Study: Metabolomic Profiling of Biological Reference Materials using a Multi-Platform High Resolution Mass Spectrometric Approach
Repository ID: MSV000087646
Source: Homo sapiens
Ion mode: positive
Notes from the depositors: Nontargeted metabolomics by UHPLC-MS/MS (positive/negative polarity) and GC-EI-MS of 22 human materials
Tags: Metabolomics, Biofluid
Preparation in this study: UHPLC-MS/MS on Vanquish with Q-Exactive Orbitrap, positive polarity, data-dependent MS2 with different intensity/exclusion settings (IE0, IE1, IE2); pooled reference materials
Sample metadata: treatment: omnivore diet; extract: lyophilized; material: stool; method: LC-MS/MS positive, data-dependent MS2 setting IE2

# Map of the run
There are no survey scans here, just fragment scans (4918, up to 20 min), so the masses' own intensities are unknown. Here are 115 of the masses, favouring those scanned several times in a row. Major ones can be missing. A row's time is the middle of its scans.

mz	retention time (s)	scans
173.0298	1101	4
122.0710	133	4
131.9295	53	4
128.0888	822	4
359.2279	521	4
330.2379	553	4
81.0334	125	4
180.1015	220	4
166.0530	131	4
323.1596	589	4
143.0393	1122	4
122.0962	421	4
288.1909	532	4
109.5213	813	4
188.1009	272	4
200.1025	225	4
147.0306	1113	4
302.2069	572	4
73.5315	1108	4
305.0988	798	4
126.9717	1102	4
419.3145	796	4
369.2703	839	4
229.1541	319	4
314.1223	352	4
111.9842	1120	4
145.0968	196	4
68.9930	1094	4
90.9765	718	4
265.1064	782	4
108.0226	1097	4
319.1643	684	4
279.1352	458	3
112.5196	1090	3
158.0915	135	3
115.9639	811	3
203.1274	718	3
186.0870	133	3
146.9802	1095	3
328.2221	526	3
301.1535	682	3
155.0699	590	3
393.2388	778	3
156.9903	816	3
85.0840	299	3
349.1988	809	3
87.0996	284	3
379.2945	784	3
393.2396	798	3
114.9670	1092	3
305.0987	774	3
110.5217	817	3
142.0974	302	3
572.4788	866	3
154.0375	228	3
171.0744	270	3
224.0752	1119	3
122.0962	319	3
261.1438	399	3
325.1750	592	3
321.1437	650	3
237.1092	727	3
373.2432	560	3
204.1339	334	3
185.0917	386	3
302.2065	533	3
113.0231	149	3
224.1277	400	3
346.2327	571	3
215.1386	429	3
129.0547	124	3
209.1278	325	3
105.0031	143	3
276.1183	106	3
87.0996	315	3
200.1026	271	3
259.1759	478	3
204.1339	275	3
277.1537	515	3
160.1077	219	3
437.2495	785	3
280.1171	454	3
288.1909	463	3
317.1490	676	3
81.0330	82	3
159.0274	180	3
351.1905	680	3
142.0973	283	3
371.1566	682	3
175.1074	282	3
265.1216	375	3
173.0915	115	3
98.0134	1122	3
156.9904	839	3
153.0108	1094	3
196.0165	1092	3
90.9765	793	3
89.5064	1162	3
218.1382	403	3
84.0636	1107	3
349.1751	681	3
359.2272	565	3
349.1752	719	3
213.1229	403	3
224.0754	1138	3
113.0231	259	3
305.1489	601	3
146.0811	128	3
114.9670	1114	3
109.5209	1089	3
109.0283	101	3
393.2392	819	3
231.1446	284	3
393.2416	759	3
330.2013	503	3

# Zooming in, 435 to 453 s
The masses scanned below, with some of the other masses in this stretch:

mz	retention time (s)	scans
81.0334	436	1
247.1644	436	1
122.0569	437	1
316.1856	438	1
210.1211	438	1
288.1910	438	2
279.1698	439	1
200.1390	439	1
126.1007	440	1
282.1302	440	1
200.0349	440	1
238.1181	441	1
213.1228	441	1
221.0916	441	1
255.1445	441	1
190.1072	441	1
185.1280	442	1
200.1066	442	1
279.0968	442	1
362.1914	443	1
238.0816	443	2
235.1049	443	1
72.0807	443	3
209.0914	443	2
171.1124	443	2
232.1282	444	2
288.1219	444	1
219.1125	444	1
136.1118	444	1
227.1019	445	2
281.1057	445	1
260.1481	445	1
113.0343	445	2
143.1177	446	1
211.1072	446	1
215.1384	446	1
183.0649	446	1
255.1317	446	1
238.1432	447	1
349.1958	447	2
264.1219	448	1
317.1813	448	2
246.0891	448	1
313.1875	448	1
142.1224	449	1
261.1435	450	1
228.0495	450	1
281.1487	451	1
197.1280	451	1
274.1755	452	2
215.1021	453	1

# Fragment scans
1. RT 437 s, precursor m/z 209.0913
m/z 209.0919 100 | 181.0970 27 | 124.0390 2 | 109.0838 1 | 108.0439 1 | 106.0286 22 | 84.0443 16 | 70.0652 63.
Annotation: The ion is C10H13N2O3+. Estimated probability 1.00. Class: Carboxylic acids and derivatives.
Annotated peaks:
  70.0652 C4H8N+
  84.0443 C4H6NO+
  106.0286 C6H4NO+
  181.0970 C9H13N2O2+ (CO lost)
  209.0919 precursor

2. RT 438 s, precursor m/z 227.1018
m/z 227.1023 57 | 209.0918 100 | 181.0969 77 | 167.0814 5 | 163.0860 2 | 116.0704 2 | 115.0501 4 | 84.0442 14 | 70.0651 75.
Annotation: The ion is C10H15N2O4+. Estimated probability 1.00. Class: Carboxylic acids and derivatives.
Annotated peaks:
  70.0651 C4H8N+
  84.0442 C4H6NO+
  167.0814 C8H11N2O2+ (C2H4O2 lost)
  181.0969 C9H13N2O2+ (CH2O2 lost)
  209.0918 C10H13N2O3+ (H2O lost)
  227.1023 precursor

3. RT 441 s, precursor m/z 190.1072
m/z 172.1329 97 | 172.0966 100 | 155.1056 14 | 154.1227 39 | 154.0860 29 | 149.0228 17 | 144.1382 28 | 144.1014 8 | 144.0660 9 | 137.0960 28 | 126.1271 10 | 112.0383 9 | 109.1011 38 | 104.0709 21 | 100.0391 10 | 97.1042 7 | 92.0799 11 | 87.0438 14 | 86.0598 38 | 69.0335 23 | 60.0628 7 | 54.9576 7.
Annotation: The ion is C8H16NO4+.

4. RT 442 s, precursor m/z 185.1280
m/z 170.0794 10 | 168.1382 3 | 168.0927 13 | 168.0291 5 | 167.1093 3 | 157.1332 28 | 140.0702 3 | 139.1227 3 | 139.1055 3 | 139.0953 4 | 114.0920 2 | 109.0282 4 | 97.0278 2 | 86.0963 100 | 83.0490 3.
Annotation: Ion C9H17N2O2+, likely [M+H]+ of C9H16N2O2; structure open. Estimated probability 0.86. Class: Carboxylic acids and derivatives.
Annotated peaks:
  86.0963 C5H12N+ (C4H5NO2 lost)
  157.1332 C8H17N2O+ (CO lost)
Candidates, with the chance of each:
  3-methyl-6-(2-methylpropyl)piperazine-2,5-dione, CC(C)CC1NC(=O)C(C)NC1=O as [M+H]+: 0.13
  3-[(2S)-Butan-2-yl]-6-methylpiperazine-2,5-dione, CCC(C)C1NC(=O)C(C)NC1=O as [M+H]+: 0.08
  Ala-Leu, CC(C)CC(NC(=O)C(C)N)C(=O)O as [M+H-H2O]+: 0.06
  not listed: 0.73

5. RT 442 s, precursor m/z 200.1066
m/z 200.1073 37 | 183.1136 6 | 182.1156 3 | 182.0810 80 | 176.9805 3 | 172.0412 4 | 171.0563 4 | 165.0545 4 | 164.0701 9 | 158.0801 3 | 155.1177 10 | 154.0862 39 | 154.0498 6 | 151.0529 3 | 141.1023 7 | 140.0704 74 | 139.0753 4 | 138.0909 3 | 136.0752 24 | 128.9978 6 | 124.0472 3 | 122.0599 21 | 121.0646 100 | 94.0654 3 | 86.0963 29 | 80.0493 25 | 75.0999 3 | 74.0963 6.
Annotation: Best ion formula, uncertain: C13H14NO+.

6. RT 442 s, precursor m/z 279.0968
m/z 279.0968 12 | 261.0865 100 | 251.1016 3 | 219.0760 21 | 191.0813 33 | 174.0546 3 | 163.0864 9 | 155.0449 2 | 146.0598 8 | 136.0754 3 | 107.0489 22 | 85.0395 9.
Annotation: Ion C13H15N2O5+, likely [M+H]+ of C13H14N2O5; structure open. Estimated probability 0.98. Class: Carboxylic acids and derivatives.
Annotated peaks:
  85.0395 C3H5N2O+
  107.0489 C7H7O+
  146.0598 C9H8NO+
  163.0864 C9H11N2O+
  191.0813 C10H11N2O2+ (C3H4O3 lost)
  219.0760 C11H11N2O3+ (C2H4O2 lost)
  261.0865 C13H13N2O4+ (H2O lost)
  279.0968 precursor
Candidates for C13H14N2O5 [M+H]+, with the chance of each:
  O=C(O)CC1NC(=O)C(Cc2ccc(O)cc2)NC1=O (in silico): 0.19
  not listed: 0.81

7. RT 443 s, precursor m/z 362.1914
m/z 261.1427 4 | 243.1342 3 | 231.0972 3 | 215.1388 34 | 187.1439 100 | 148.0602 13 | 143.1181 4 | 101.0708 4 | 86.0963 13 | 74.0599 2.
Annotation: Ion C15H28N3O7+, likely [M+H]+ of C15H27N3O7; structure open. Estimated probability 0.98.
Annotated peaks:
  86.0963 C5H12N+
  101.0708 C4H9N2O+
  148.0602 C5H10NO4+
  187.1439 C9H19N2O2+
  215.1388 C10H19N2O3+

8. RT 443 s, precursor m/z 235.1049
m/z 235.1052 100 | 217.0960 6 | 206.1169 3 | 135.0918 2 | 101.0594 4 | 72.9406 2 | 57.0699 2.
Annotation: The ion is C10H16N2NaO3+. Another ion of the same compound would help confirm this.

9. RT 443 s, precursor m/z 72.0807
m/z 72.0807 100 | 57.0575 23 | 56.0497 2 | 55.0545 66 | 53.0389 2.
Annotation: Ion C4H10N+, likely [M+H]+ of C4H9N; structure open. Estimated probability 0.92.
Annotated peaks:
  55.0545 C4H7+ (NH3 lost)
  72.0807 precursor
Candidates, with the chance of each:
  Pyrrolidine, C1CCNC1 as [M+H]+: 0.19
  1-amino-2-methylpropan-2-ol, CC(C)(O)CN as [M+H-H2O]+: 0.05
  not listed: 0.76

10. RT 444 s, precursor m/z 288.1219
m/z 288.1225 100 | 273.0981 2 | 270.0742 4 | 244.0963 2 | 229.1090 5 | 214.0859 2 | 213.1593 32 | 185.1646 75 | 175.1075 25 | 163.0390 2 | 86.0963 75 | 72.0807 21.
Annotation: By mass alone: 86.0963 C5H12N+, 72.0807 C4H10N+. Often a marker: 86.0963 (leucine or isoleucine immonium); isomers are possible. No formula scored well. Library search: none.

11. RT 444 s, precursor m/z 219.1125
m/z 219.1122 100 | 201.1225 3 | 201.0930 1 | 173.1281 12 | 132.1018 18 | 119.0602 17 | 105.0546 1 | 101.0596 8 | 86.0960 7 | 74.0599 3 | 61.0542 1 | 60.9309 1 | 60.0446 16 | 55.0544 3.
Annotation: Formula only (level 4): ion C12H15N2O2+; adduct uncertain.
Annotated peaks:
  55.0544 C4H7+
  60.0446 C2H6NO+
  74.0599 C3H8NO+
  101.0596 C5H9O2+
  119.0602 C7H7N2+
  219.1122 precursor

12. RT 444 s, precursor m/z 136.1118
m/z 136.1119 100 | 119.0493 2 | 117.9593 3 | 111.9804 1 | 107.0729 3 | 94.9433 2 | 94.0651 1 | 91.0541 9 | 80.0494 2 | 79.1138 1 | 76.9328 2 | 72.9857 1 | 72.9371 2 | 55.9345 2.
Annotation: The ion is C9H14N+.

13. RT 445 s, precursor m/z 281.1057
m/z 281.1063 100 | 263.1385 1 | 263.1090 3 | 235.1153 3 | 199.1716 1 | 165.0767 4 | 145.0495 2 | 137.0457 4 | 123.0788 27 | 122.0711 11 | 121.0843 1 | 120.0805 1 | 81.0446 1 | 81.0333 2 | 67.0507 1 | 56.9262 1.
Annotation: [M+H]+ of C12H16N4O2S; best candidate, uncertain: Cc1ncc(Cn2c(C)c(CCO)sc2=O)c(N)n1. Estimated probability 0.62.
Annotated peaks:
  81.0333 C5H5O+
  81.0446 C4H5N2+
  120.0805 C8H10N+
  122.0711 C6H8N3+
  123.0788 C6H9N3+•
  137.0457 C5H5N4O+
  165.0767 C7H9N4O+
  281.1063 precursor
Candidates for C12H16N4O2S [M+H]+, with the chance of each:
  Cc1ncc(Cn2c(C)c(CCO)sc2=O)c(N)n1: 0.62
  not listed: 0.38

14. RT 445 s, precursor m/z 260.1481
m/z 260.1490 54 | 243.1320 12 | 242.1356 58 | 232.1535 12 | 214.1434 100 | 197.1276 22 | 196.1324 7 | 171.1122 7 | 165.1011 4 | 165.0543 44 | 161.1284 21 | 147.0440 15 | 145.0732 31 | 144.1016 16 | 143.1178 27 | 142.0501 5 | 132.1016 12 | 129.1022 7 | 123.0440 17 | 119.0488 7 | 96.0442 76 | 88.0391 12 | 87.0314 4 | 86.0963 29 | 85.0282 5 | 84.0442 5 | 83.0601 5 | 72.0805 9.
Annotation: The ion is C12H22NO5+. Estimated probability 0.99. Class: Carboxylic acids and derivatives.
Annotated peaks:
  72.0805 C4H10N+
  84.0442 C4H6NO+
  85.0282 C4H5O2+
  86.0963 C5H12N+
  88.0391 C3H6NO2+
  96.0442 C5H6NO+
  119.0488 C8H7O+
  123.0440 C7H7O2+
  132.1016 C6H14NO2+
  142.0501 C6H8NO3+
  144.1016 C7H14NO2+
  147.0440 C9H7O2+
  165.0543 C9H9O3+
  196.1324 C11H18NO2+ (CH2O2 + H2O lost)
  214.1434 C11H20NO3+ (CH2O2 lost)
  232.1535 C11H22NO4+ (CO lost)
  260.1490 precursor

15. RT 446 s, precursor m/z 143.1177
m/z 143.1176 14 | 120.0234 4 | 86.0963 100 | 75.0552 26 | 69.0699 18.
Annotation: Ion C7H15N2O+, likely [M+H]+ of C7H14N2O; structure open. Estimated probability 0.86. Class: Carboxylic acids and derivatives.
Annotated peaks:
  69.0699 C5H9+ (C2H6N2O lost)
  75.0552 C2H7N2O+ (C5H8 lost)
  86.0963 C5H12N+ (C2H3NO lost)
  143.1176 precursor

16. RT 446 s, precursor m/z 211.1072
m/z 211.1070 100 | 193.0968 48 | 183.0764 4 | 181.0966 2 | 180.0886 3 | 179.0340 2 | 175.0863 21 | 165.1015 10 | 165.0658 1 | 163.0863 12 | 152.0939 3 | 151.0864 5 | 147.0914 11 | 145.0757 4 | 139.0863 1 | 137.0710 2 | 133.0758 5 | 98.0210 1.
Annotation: The ion is C10H15N2O3+. Estimated probability 1.00.
Annotated peaks:
  133.0758 C8H9N2+ (C2H6O3 lost)
  137.0710 C7H9N2O+ (C3H6O2 lost)
  145.0757 C9H9N2+
  147.0914 C9H11N2+ (CH2O2 + H2O lost)
  151.0864 C8H11N2O+ (C2H4O2 lost)
  163.0863 C9H11N2O+ (CH4O2 lost)
  165.1015 C9H13N2O+ (CH2O2 lost)
  175.0863 C10H11N2O+ (2 H2O lost)
  181.0966 C9H13N2O2+ (CH2O lost)
  183.0764 C8H11N2O3+ (C2H4 lost)
  193.0968 C10H13N2O2+ (H2O lost)
  211.1070 precursor

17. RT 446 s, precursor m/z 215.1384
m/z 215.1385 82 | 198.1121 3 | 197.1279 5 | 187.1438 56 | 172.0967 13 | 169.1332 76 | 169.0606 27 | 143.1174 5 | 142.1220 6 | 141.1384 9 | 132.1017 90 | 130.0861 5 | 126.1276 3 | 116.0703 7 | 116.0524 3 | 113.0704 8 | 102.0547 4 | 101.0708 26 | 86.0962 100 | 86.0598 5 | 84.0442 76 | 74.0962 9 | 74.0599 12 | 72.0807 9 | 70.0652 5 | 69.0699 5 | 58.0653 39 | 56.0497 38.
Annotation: The ion is C10H19N2O3+. Estimated probability 1.00.
Annotated peaks:
  56.0497 C3H6N+
  58.0653 C3H8N+
  69.0699 C5H9+
  70.0652 C4H8N+
  72.0807 C4H10N+
  74.0599 C3H8NO+
  74.0962 C4H12N+
  84.0442 C4H6NO+
  86.0598 C4H8NO+
  86.0962 C5H12N+
  101.0708 C4H9N2O+
  113.0704 C5H9N2O+
  116.0703 C5H10NO2+ (C5H9NO lost)
  130.0861 C6H12NO2+ (C4H7NO lost)
  132.1017 C6H14NO2+ (C4H5NO lost)
  141.1384 C8H17N2+ (C2H2O3 lost)
  142.1220 C8H16NO+ (C2H3NO2 lost)
  143.1174 C7H15N2O+ (C3H4O2 lost)
  169.1332 C9H17N2O+ (CH2O2 lost)
  172.0967 C8H14NO3+ (C2H5N lost)
  187.1438 C9H19N2O2+ (CO lost)
  197.1279 C10H17N2O2+ (H2O lost)
  215.1385 precursor

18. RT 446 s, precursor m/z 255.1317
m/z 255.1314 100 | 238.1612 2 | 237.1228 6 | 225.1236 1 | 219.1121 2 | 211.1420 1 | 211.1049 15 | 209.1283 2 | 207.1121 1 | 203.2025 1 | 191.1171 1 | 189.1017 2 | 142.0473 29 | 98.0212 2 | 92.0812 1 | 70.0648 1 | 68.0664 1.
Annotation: Best ion formula, uncertain: C10H20N2NaO4+. Another ion of the same compound would help confirm this. Estimated probability 0.55.
Annotated peaks:
  98.0212 C2H5NNaO2+
  142.0473 C4H9NNaO3+
  211.1049 C8H16N2NaO3+ (C2H4O lost)
  255.1314 precursor

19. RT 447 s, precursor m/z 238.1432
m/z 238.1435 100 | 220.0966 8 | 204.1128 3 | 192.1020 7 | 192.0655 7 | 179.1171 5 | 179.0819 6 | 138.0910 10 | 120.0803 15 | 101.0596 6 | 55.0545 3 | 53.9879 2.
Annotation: Best ion formula, uncertain: C13H20NO3+. Estimated probability 0.79.
Annotated peaks:
  55.0545 C4H7+
  101.0596 C5H9O2+
  120.0803 C8H10N+
  138.0910 C8H12NO+
  192.1020 C11H14NO2+ (C2H6O lost)
  238.1435 precursor
Candidates for C13H19NO3 [M+H]+, with the chance of each:
  7-Angelylretronecine, CC=C(C)C(=O)OC1CCN2CC=C(CO)C12: 0.27
  CC=C(C)C(=O)OCC1=CCN2CCC(O)C12: 0.11
  CC(C)=CC(=O)OC1CCN2CC=C(CO)C12: 0.05
  not listed: 0.57

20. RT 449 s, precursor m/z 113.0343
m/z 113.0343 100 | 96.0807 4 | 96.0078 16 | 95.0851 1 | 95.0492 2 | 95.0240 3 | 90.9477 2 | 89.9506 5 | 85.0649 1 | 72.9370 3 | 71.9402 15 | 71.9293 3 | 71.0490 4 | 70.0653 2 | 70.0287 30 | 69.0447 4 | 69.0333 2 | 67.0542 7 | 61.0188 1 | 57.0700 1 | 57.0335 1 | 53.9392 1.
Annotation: [M+H]+ of C4H4N2O2; best candidate, uncertain: Uracil, O=c1cc[nH]c(=O)[nH]1. Estimated probability 0.63.
Annotated peaks:
  69.0447 C3H5N2+ (CO2 lost)
  70.0287 C3H4NO+ (HNCO lost)
  95.0240 C4H3N2O+ (H2O lost)
  96.0078 C4H2NO2+ (NH3 lost)
  113.0343 precursor
Candidates for C4H4N2O2 [M+H]+, with the chance of each:
  Uracil, O=c1cc[nH]c(=O)[nH]1: 0.63
  not listed: 0.37

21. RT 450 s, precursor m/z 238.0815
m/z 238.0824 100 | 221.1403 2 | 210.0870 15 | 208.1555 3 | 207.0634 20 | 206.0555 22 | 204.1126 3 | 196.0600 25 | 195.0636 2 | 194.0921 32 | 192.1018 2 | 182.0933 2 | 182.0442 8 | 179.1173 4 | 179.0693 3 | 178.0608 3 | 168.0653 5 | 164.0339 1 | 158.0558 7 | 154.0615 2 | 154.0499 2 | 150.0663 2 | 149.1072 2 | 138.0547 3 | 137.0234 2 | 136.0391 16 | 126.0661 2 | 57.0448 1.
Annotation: Best ion formula, uncertain: C10H12N3O4+. Another ion of the same compound would help confirm this. Estimated probability 0.84.
Annotated peaks:
  126.0661 C5H8N3O+
  136.0391 C7H6NO2+
  137.0234 C7H5O3+
  138.0547 C7H8NO2+
  150.0663 C7H8N3O+ (C3H4O3 lost)
  154.0499 C7H8NO3+ (C3H4N2O lost)
  154.0615 C6H8N3O2+ (C4H4O2 lost)
  158.0558 C5H8N3O3+ (C5H4O lost)
  164.0339 C8H6NO3+ (C2H6N2O lost)
  168.0653 C8H10NO3+ (C2H2N2O lost)
  178.0608 C8H8N3O2+ (C2H4O2 lost)
  182.0442 C8H8NO4+ (C2H4N2 lost)
  194.0921 C9H12N3O2+ (CO2 lost)
  196.0600 C9H10NO4+ (CH2N2 lost)
  206.0555 C9H8N3O3+ (CH4O lost)
  207.0634 C9H9N3O3+•
  210.0870 C9H12N3O3+ (CO lost)
  238.0824 precursor

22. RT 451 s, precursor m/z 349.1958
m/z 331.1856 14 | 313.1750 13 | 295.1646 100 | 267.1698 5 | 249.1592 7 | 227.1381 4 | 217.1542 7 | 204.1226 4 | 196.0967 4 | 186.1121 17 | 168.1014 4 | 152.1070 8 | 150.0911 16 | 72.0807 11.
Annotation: Ion C15H29N2O7+, likely [M+H]+ of C15H28N2O7; structure open. Estimated probability 0.90. Class: Carboxylic acids and derivatives.
Annotated peaks:
  72.0807 C4H10N+
  150.0911 C9H12NO+
  152.1070 C9H14NO+
  168.1014 C9H14NO2+
  186.1121 C9H16NO3+
  204.1226 C9H18NO4+
  217.1542 C10H21N2O3+
  249.1592 C14H21N2O2+
  267.1698 C14H23N2O3+
  295.1646 C15H23N2O4+ (3 H2O lost)
  313.1750 C15H25N2O5+ (2 H2O lost)
  331.1856 C15H27N2O6+ (H2O lost)

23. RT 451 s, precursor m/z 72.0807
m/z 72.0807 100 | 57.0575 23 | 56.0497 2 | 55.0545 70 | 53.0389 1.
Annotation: The ion is C4H10N+. Estimated probability 1.00.
Annotated peaks:
  55.0545 C4H7+ (NH3 lost)
  72.0807 precursor

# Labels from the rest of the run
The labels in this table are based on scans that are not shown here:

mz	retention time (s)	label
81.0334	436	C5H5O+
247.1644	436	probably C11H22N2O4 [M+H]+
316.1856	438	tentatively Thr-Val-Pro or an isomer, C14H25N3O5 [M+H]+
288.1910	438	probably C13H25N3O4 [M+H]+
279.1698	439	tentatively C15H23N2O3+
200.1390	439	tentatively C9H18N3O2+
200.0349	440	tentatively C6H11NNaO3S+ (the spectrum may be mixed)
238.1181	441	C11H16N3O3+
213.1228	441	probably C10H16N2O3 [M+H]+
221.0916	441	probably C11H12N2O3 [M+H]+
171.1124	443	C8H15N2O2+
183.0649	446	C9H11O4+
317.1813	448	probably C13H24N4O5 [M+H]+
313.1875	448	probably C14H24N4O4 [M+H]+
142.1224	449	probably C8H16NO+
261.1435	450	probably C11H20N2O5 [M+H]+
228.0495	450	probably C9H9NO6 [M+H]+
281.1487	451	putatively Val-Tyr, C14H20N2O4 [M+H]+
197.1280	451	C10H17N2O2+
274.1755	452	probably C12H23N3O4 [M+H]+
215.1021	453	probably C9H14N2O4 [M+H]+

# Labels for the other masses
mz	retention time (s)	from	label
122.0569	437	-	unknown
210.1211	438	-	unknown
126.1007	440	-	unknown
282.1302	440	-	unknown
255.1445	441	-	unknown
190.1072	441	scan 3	probably C8H16NO4+
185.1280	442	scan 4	probably C9H16N2O2 [M+H]+
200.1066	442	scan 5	tentatively C13H14NO+
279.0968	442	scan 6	probably C13H14N2O5 [M+H]+
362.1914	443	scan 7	probably C15H27N3O7 [M+H]+
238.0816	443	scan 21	tentatively C10H12N3O4+
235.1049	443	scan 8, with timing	probably [M+Na]+ of the molecule that gives 213.1228 (C10H16N2O3)
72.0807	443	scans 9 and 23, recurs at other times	probably C4H9N [M+H]+ (perhaps background, or a peak's tail)
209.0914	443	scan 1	C10H13N2O3+
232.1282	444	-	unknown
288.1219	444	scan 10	unknown
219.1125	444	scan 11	C12H15N2O2+
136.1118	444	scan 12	probably C9H14N+
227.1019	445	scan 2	C10H15N2O4+
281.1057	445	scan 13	tentatively Cc1ncc(Cn2c(C)c(CCO)sc2=O)c(N)n1, C12H16N4O2S [M+H]+
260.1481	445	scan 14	C12H22NO5+
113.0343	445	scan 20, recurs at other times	tentatively Uracil, C4H4N2O2 [M+H]+ (perhaps background, or a peak's tail)
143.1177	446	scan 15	probably C7H14N2O [M+H]+
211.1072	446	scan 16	C10H15N2O3+
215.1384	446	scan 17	C10H19N2O3+
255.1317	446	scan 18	tentatively C10H20N2NaO4+
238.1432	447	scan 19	tentatively C13H20NO3+
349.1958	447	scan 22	probably C15H28N2O7 [M+H]+
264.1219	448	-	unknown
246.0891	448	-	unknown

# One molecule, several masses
- At 441 s, 2 masses probably come from one molecule, C10H16N2O3: 213.1228 [M+H]+ and 235.1049 [M+Na]+.